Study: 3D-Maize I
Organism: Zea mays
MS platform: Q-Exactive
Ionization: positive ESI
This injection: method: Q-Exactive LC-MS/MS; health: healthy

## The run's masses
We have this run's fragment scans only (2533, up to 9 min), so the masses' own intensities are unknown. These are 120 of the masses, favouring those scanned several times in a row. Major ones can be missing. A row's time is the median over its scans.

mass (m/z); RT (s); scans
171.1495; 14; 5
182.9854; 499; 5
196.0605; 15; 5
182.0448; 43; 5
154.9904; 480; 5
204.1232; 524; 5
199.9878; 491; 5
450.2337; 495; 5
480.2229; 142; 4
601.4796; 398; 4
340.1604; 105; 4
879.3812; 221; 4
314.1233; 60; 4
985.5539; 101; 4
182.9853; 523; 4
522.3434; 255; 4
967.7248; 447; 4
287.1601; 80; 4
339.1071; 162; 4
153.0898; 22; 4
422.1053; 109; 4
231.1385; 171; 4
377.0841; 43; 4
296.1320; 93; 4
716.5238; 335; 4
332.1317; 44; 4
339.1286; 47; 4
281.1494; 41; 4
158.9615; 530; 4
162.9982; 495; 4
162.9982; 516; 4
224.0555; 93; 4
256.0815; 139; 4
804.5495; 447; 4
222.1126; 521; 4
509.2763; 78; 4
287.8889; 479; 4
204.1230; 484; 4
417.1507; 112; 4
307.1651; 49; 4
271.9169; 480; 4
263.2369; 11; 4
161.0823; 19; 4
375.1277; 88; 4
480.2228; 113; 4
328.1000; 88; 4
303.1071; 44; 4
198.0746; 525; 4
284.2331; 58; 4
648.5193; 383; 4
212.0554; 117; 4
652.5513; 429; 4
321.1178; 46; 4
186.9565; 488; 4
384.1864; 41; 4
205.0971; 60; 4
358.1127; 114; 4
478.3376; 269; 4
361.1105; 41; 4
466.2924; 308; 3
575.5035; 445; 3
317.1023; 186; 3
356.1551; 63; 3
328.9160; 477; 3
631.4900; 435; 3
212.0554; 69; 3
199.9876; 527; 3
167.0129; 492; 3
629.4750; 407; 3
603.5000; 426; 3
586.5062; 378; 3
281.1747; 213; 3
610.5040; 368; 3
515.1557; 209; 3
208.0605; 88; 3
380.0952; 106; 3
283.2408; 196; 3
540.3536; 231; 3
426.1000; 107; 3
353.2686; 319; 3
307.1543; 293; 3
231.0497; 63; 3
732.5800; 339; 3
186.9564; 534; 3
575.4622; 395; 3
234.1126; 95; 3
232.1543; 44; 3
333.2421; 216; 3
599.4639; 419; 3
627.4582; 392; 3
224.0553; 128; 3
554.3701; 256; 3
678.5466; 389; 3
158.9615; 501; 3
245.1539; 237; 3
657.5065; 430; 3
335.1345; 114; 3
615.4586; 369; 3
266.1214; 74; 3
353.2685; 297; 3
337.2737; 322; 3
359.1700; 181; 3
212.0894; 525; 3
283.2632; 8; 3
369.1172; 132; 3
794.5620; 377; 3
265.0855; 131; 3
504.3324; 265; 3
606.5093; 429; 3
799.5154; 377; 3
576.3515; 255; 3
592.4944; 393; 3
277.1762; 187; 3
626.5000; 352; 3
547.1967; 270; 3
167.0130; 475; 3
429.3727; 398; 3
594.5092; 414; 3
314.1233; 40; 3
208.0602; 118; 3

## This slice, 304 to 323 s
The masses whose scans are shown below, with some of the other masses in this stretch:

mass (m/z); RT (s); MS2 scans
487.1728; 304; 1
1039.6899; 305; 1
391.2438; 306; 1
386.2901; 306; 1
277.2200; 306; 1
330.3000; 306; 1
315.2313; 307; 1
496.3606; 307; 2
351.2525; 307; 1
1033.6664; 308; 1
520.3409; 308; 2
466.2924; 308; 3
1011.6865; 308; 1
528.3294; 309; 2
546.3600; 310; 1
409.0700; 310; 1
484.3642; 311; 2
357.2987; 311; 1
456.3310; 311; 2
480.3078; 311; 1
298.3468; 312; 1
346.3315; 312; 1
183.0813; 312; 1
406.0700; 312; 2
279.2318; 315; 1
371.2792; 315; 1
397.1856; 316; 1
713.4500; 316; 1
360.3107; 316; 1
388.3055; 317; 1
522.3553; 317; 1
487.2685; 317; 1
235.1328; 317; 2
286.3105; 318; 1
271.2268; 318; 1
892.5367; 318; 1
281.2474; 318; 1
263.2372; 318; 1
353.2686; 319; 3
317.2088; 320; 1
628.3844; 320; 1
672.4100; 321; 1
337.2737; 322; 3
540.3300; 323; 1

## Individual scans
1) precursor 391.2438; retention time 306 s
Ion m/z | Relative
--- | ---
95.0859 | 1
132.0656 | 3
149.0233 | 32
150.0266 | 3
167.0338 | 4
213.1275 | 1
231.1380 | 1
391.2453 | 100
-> Tentative composition C21H36NaO5+.
Peak formulas, by exact mass:
- 149.0233: C8H5O3+
- 167.0338: C8H7O4+
- 391.2453: C21H36NaO5+ (precursor)

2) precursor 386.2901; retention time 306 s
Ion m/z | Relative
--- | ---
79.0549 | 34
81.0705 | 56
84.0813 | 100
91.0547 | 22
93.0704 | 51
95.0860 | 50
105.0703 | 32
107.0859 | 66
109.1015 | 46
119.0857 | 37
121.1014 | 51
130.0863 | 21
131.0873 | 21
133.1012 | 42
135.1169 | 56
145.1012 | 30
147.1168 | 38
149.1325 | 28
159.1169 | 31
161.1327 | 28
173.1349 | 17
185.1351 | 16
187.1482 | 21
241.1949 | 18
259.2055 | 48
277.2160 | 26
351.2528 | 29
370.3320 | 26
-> The ion is C21H40NO5+. Likely class: Fatty Acyls.
Peak formulas, by exact mass:
- 79.0549: C6H7+
- 81.0705: C6H9+
- 91.0547: C7H7+
- 93.0704: C7H9+
- 95.0860: C7H11+
- 105.0703: C8H9+
- 107.0859: C8H11+
- 109.1015: C8H13+
- 119.0857: C9H11+
- 121.1014: C9H13+
- 133.1012: C10H13+
- 135.1169: C10H15+
- 145.1012: C11H13+
- 147.1168: C11H15+
- 149.1325: C11H17+
- 159.1169: C12H15+
- 161.1327: C12H17+
- 187.1482: C14H19+
- 241.1949: C18H25+
- 259.2055: C18H27O+
- 277.2160: C18H29O2+
- 351.2528: C21H35O4+

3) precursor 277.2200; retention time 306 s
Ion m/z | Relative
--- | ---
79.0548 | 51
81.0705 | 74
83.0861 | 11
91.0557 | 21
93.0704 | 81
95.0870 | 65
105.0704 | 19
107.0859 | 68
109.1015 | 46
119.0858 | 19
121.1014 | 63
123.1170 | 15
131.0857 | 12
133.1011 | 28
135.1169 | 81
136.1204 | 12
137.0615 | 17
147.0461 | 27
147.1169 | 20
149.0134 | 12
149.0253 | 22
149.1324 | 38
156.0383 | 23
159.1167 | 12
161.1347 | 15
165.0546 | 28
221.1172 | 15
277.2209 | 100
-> Not annotated.

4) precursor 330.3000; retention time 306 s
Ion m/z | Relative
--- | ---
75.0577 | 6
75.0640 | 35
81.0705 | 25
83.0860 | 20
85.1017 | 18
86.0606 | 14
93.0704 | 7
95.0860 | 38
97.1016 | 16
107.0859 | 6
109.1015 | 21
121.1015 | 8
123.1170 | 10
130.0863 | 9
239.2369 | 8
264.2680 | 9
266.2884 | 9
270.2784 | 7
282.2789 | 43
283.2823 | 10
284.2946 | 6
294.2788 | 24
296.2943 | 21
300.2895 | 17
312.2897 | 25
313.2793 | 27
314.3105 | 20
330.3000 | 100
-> The ion is C19H40NO3+.
Peak formulas, by exact mass:
- 81.0705: C6H9+
- 83.0860: C6H11+
- 85.1017: C6H13+
- 86.0606: C4H8NO+
- 93.0704: C7H9+
- 95.0860: C7H11+
- 97.1016: C7H13+
- 107.0859: C8H11+
- 109.1015: C8H13+
- 121.1015: C9H13+
- 123.1170: C9H15+
- 130.0863: C6H12NO2+
- 239.2369: C16H31O+
- 264.2680: C18H34N+
- 270.2784: C17H36NO+
- 282.2789: C18H36NO+
- 284.2946: C18H38NO+
- 294.2788: C19H36NO+
- 300.2895: C18H38NO2+
- 312.2897: C19H38NO2+
- 330.3000: C19H40NO3+ (precursor)

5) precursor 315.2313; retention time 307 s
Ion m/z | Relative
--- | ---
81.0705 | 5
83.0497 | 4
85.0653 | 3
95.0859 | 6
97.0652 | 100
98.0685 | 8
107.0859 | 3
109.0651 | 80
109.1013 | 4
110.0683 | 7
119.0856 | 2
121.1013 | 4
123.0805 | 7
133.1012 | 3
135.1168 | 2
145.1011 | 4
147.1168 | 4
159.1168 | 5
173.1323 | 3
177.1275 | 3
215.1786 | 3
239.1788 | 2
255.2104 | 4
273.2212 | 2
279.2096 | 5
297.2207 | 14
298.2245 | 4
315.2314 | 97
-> progesterone, C21H30O2, [M+H]+, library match (level 2). SMILES O=C1C=C2CCC3C(CCC4(C)C(C(C)=O)CCC34)C2(C)CC1 Alternative with the same formula: CC(=O)C1CCC2C3CC=C4CC(=O)CCC4(C)C3CCC12C. (Lipids and lipid-like molecules / Steroids and steroid derivatives).
Peak formulas, by exact mass:
- 81.0705: C6H9+
- 83.0497: C5H7O+
- 85.0653: C5H9O+
- 95.0859: C7H11+
- 97.0652: C6H9O+
- 107.0859: C8H11+
- 109.0651: C7H9O+
- 119.0856: C9H11+
- 121.1013: C9H13+
- 123.0805: C8H11O+
- 133.1012: C10H13+
- 135.1168: C10H15+
- 145.1011: C11H13+
- 147.1168: C11H15+
- 159.1168: C12H15+
- 173.1323: C13H17+
- 177.1275: C12H17O+
- 239.1788: C18H23+
- 255.2104: C19H27+
- 273.2212: C19H29O+
- 297.2207: C21H29O+
- 315.2314: C21H31O2+ (precursor)

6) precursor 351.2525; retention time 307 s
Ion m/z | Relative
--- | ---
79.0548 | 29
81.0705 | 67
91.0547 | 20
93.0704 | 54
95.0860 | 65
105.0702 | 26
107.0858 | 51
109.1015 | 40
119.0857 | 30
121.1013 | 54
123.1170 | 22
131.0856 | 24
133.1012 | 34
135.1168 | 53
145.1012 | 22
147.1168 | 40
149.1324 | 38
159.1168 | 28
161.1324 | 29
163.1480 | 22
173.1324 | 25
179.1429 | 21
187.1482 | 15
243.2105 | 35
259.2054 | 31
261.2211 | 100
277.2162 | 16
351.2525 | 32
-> The ion is C21H35O4+.
Peak formulas, by exact mass:
- 79.0548: C6H7+
- 81.0705: C6H9+
- 91.0547: C7H7+
- 93.0704: C7H9+
- 95.0860: C7H11+
- 105.0702: C8H9+
- 107.0858: C8H11+
- 109.1015: C8H13+
- 119.0857: C9H11+
- 121.1013: C9H13+
- 123.1170: C9H15+
- 131.0856: C10H11+
- 133.1012: C10H13+
- 135.1168: C10H15+
- 145.1012: C11H13+
- 147.1168: C11H15+
- 149.1324: C11H17+
- 159.1168: C12H15+
- 161.1324: C12H17+
- 163.1480: C12H19+
- 173.1324: C13H17+
- 179.1429: C12H19O+
- 187.1482: C14H19+
- 243.2105: C18H27+
- 259.2054: C18H27O+
- 261.2211: C18H29O+
- 277.2162: C18H29O2+
- 351.2525: C21H35O4+ (precursor)

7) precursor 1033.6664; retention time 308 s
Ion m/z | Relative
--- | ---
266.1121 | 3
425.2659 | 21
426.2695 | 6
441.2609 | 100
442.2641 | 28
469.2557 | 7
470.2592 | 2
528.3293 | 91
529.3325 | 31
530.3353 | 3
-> The ion is C58H94N2NaO12+.

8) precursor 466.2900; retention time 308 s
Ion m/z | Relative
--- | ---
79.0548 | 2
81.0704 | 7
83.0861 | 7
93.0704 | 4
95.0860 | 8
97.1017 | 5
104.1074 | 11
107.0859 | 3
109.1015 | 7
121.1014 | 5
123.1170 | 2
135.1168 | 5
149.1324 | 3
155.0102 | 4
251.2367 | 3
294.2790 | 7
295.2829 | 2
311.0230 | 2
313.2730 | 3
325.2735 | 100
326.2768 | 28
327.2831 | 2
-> LPE 17:1, C22H44NO7P, [M+H]+; lysophosphatidylethanolamine by its class-specific fragments.
Peak formulas, by exact mass:
- 81.0704: C6H9+
- 83.0861: C6H11+
- 95.0860: C7H11+
- 97.1017: C7H13+
- 109.1015: C8H13+
- 121.1014: C9H13+
- 135.1168: C10H15+
- 294.2790: C19H36NO+
- 325.2735: C20H37O3+

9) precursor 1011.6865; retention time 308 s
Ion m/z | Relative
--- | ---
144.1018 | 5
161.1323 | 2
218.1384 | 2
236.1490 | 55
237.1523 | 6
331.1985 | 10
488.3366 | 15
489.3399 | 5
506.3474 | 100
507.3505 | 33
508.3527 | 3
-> The ion is C58H95N2O12+.
Peak formulas, by exact mass:
- 144.1018: C7H14NO2+
- 236.1490: C10H22NO5+
- 488.3366: C29H46NO5+
- 506.3474: C29H48NO6+

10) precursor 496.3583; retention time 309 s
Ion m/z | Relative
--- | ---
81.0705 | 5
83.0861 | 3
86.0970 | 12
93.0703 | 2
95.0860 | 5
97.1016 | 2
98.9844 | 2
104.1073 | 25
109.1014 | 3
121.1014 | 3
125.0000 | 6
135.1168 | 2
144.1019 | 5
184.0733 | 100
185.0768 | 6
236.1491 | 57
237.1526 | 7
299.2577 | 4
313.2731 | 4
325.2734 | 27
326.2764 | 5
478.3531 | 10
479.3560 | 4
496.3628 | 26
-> Small ions: 104.1073 C5H14NO+, 95.0860 C7H11+, 86.0970 C5H12N+.

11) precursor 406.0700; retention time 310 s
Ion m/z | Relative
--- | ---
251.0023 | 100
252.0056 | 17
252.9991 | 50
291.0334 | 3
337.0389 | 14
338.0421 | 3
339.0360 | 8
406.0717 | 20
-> Likely Difenoconazole, CC1COC(Cn2cncn2)(c2ccc(Oc3ccc(Cl)cc3)cc2Cl)O1 (C19H17Cl2N3O3, [M+H]+). Likely class: Benzene and substituted derivatives.
Peak formulas, by exact mass:
- 251.0023: C13H9Cl2O+
- 406.0717: C19H18Cl2N3O3+ (precursor)
Ranked candidates for C19H17Cl2N3O3 [M+H]+:
- Difenoconazole, CC1COC(Cn2cncn2)(c2ccc(Oc3ccc(Cl)cc3)cc2Cl)O1 0.90
- not listed 0.10

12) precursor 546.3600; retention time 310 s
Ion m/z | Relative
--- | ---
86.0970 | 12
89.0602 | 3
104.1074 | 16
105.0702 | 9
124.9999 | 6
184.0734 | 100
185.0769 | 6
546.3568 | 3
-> Small ions: 105.0702 C8H9+, 104.1074 C5H14NO+, 86.0970 C5H12N+.

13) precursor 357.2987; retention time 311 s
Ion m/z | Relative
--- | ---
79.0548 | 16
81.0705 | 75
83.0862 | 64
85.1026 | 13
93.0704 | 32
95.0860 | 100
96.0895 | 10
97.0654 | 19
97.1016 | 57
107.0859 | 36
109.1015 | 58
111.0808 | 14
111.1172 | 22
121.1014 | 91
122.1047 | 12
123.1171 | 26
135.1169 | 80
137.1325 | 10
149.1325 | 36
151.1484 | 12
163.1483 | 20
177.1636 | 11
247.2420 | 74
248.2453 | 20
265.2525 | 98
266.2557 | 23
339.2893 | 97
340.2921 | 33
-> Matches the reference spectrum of MG 18:1: C21H40O4, ion [M+H]+. Double-bond position and branching are not determined. Class: monoacylglycerol.
Peak formulas, by exact mass:
- 81.0705: C6H9+
- 83.0862: C6H11+
- 93.0704: C7H9+
- 95.0860: C7H11+
- 97.0654: C6H9O+
- 97.1016: C7H13+
- 107.0859: C8H11+
- 109.1015: C8H13+
- 111.0808: C7H11O+
- 111.1172: C8H15+
- 121.1014: C9H13+
- 123.1171: C9H15+
- 135.1169: C10H15+
- 137.1325: C10H17+
- 149.1325: C11H17+
- 151.1484: C11H19+
- 163.1483: C12H19+
- 177.1636: C13H21+
- 247.2420: C18H31+
- 265.2525: C18H33O+
- 339.2893: C21H39O3+

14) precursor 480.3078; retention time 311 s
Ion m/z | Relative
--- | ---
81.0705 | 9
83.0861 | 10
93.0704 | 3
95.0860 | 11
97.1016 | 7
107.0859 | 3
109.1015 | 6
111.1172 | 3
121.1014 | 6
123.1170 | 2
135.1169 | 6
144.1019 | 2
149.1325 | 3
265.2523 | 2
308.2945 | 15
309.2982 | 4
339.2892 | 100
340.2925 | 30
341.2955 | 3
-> Lipid: LPE 18:1 (C23H46NO7P, [M+H]+).
Peak formulas, by exact mass:
- 81.0705: C6H9+
- 83.0861: C6H11+
- 95.0860: C7H11+
- 97.1016: C7H13+
- 109.1015: C8H13+
- 121.1014: C9H13+
- 135.1169: C10H15+
- 308.2945: C20H38NO+
- 339.2892: C21H39O3+

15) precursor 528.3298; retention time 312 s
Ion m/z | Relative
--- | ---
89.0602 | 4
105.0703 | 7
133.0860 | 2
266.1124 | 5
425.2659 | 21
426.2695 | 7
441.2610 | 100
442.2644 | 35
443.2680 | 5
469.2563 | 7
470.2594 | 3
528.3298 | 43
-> Probably LDGTS 19:5, C29H47NO6, as [M+Na]+. Another ion of the same compound would help confirm this.
Peak formulas, by exact mass:
- 105.0703: C8H9+
- 425.2659: C25H38NaO4+
- 441.2610: C25H38NaO5+
- 469.2563: C26H38NaO6+
- 528.3298: C29H47NNaO6+ (precursor)

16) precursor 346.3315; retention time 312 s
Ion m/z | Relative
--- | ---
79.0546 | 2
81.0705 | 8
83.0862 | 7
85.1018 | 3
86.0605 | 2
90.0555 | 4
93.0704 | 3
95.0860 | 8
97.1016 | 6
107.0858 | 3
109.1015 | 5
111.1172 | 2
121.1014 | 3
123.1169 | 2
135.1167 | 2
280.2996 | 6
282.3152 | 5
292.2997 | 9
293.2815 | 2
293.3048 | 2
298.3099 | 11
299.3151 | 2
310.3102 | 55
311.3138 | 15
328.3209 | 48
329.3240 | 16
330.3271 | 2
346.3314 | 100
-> Likely formula C20H43NO3 ([M+H]+, ion C20H44NO3+).
Peak formulas, by exact mass:
- 81.0705: C6H9+
- 83.0862: C6H11+
- 85.1018: C6H13+
- 90.0555: C3H8NO2+
- 93.0704: C7H9+
- 95.0860: C7H11+
- 97.1016: C7H13+
- 107.0858: C8H11+
- 109.1015: C8H13+
- 121.1014: C9H13+
- 123.1169: C9H15+
- 135.1167: C10H15+
- 280.2996: C19H38N+
- 282.3152: C19H40N+
- 292.2997: C20H38N+
- 298.3099: C19H40NO+
- 310.3102: C20H40NO+
- 328.3209: C20H42NO2+
- 346.3314: C20H44NO3+ (precursor)

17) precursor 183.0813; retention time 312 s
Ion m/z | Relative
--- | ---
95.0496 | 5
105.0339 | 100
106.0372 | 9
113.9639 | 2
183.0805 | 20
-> [M+H]+ of C13H10O; probably Benzophenone, O=C(c1ccccc1)c1ccccc1 or a near isomer. Likely class: Benzene and substituted derivatives.
Peak formulas, by exact mass:
- 95.0496: C6H7O+
- 105.0339: C7H5O+
- 183.0805: C13H11O+ (precursor)
Ranked candidates for C13H10O [M+H]+:
- Benzophenone, O=C(c1ccccc1)c1ccccc1 0.46
- not listed 0.54

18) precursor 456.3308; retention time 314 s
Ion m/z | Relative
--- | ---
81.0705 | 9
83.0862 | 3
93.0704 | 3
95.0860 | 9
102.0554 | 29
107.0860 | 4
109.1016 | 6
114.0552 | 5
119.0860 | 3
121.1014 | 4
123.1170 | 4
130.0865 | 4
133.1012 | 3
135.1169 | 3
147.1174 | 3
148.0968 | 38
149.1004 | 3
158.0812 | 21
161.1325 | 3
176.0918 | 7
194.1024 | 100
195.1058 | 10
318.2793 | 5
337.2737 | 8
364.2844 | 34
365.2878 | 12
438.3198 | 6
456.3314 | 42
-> Likely formula C25H45NO6 ([M+H]+, ion C25H46NO6+).
Peak formulas, by exact mass:
- 81.0705: C6H9+
- 95.0860: C7H11+
- 102.0554: C4H8NO2+
- 107.0860: C8H11+
- 109.1016: C8H13+
- 114.0552: C5H8NO2+
- 148.0968: C6H14NO3+
- 158.0812: C7H12NO3+
- 176.0918: C7H14NO4+
- 194.1024: C7H16NO5+
- 318.2793: C21H36NO+
- 337.2737: C21H37O3+
- 364.2844: C22H38NO3+
- 456.3314: C25H46NO6+ (precursor)

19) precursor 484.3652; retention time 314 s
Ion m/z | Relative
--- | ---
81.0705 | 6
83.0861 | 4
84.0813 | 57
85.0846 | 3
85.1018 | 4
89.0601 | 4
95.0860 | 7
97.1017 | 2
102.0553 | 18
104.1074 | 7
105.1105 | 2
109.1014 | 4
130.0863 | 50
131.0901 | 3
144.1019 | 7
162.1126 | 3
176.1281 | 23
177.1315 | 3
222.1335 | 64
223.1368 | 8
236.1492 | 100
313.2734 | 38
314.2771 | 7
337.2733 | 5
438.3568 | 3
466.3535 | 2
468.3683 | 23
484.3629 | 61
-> lyso-DGTS or lyso-DGTA betaine lipid; LDGTS 17:2; C27H49NO6; [M+H]+.
Peak formulas, by exact mass:
- 81.0705: C6H9+
- 84.0813: C5H10N+
- 85.1018: C6H13+
- 95.0860: C7H11+
- 102.0553: C4H8NO2+
- 130.0863: C6H12NO2+
- 144.1019: C7H14NO2+
- 176.1281: C8H18NO3+
- 222.1335: C9H20NO5+
- 236.1492: C10H22NO5+
- 313.2734: C19H37O3+
- 337.2733: C21H37O3+
- 484.3629: C27H50NO6+ (precursor)

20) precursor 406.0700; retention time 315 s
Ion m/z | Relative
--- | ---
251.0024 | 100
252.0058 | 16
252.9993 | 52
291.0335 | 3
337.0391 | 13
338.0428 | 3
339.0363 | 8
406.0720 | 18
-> Likely Difenoconazole, CC1COC(Cn2cncn2)(c2ccc(Oc3ccc(Cl)cc3)cc2Cl)O1 (C19H17Cl2N3O3, [M+H]+). Likely class: Benzene and substituted derivatives.
Peak formulas, by exact mass:
- 251.0024: C13H9Cl2O+
- 337.0391: C17H15Cl2O3+
- 406.0720: C19H18Cl2N3O3+ (precursor)
Ranked candidates for C19H17Cl2N3O3 [M+H]+:
- Difenoconazole, CC1COC(Cn2cncn2)(c2ccc(Oc3ccc(Cl)cc3)cc2Cl)O1 0.90
- not listed 0.10

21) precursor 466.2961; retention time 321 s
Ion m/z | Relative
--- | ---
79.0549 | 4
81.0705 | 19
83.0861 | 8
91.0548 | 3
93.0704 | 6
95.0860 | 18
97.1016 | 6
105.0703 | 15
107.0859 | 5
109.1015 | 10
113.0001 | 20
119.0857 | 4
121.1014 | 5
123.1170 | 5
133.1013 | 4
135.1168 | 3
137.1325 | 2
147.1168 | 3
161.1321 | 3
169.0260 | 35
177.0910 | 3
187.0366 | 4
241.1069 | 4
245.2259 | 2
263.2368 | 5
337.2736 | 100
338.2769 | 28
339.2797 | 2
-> Tentatively CCCCCC=CCC=CCCCCCCCC(=O)OCC(O)COP(=O)(O)OC or a related isomer (C22H41O7P, [M+NH4]+). Likely class: Glycerophospholipids.
Peak formulas, by exact mass:
- 79.0549: C6H7+
- 81.0705: C6H9+
- 83.0861: C6H11+
- 93.0704: C7H9+
- 95.0860: C7H11+
- 97.1016: C7H13+
- 105.0703: C8H9+
- 107.0859: C8H11+
- 109.1015: C8H13+
- 113.0001: CH6O4P+
- 121.1014: C9H13+
- 123.1170: C9H15+
- 133.1013: C10H13+
- 169.0260: C4H10O5P+
- 263.2368: C18H31O+
- 337.2736: C21H37O3+

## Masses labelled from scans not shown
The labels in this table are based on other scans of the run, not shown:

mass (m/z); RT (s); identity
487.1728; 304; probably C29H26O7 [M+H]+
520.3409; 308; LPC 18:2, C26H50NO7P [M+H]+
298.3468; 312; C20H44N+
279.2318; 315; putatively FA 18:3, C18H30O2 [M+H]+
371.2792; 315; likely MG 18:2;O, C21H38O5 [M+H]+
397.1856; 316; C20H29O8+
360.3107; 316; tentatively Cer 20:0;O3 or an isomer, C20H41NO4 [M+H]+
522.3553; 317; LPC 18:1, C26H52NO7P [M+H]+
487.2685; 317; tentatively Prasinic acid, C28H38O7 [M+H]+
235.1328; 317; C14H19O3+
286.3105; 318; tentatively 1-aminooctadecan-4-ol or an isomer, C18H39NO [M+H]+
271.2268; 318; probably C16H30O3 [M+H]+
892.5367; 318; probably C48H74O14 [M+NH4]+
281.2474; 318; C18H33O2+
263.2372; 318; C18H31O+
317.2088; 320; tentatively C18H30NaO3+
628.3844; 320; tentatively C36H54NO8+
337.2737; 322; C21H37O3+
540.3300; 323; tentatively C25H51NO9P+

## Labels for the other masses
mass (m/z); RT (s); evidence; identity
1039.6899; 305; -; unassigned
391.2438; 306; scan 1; tentatively C21H36NaO5+
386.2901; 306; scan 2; C21H40NO5+
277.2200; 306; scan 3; unassigned
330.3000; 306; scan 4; C19H40NO3+
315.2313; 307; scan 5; putatively progesterone or an isomer, C21H30O2 [M+H]+
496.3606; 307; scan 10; unassigned
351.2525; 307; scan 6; C21H35O4+
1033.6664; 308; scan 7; probably C58H94N2NaO12+
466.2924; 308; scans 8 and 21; LPE 17:1, C22H44NO7P [M+H]+
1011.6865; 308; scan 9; C58H95N2O12+
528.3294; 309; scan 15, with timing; likely LDGTS 19:5, C29H47NO6 [M+Na]+, though it may just be [M+2Na-H]+ of the molecule that gives 484.3642 (LDGTS 17:2)
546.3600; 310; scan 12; unassigned
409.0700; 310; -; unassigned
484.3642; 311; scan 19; LDGTS 17:2, C27H49NO6 [M+H]+
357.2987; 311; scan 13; putatively MG 18:1, C21H40O4 [M+H]+
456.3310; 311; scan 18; probably C25H45NO6 [M+H]+
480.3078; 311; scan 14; LPE 18:1, C23H46NO7P [M+H]+
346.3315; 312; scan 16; probably C20H43NO3 [M+H]+
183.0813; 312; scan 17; likely Benzophenone or an isomer, C13H10O [M+H]+, usually a lab contaminant
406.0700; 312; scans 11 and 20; likely Difenoconazole, C19H17Cl2N3O3 [M+H]+
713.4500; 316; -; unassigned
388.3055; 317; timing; probably [M+NH4]+ of the molecule that gives 371.2792 (likely MG 18:2;O)
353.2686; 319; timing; probably [M+H-H2O]+ of the molecule that gives 371.2792 (likely MG 18:2;O)
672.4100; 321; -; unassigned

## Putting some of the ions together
- At 315 s, 3 masses probably come from one molecule, likely MG 18:2;O (C21H38O5): 371.2792 [M+H]+, 388.3055 [M+NH4]+ and 353.2686 [M+H-H2O]+.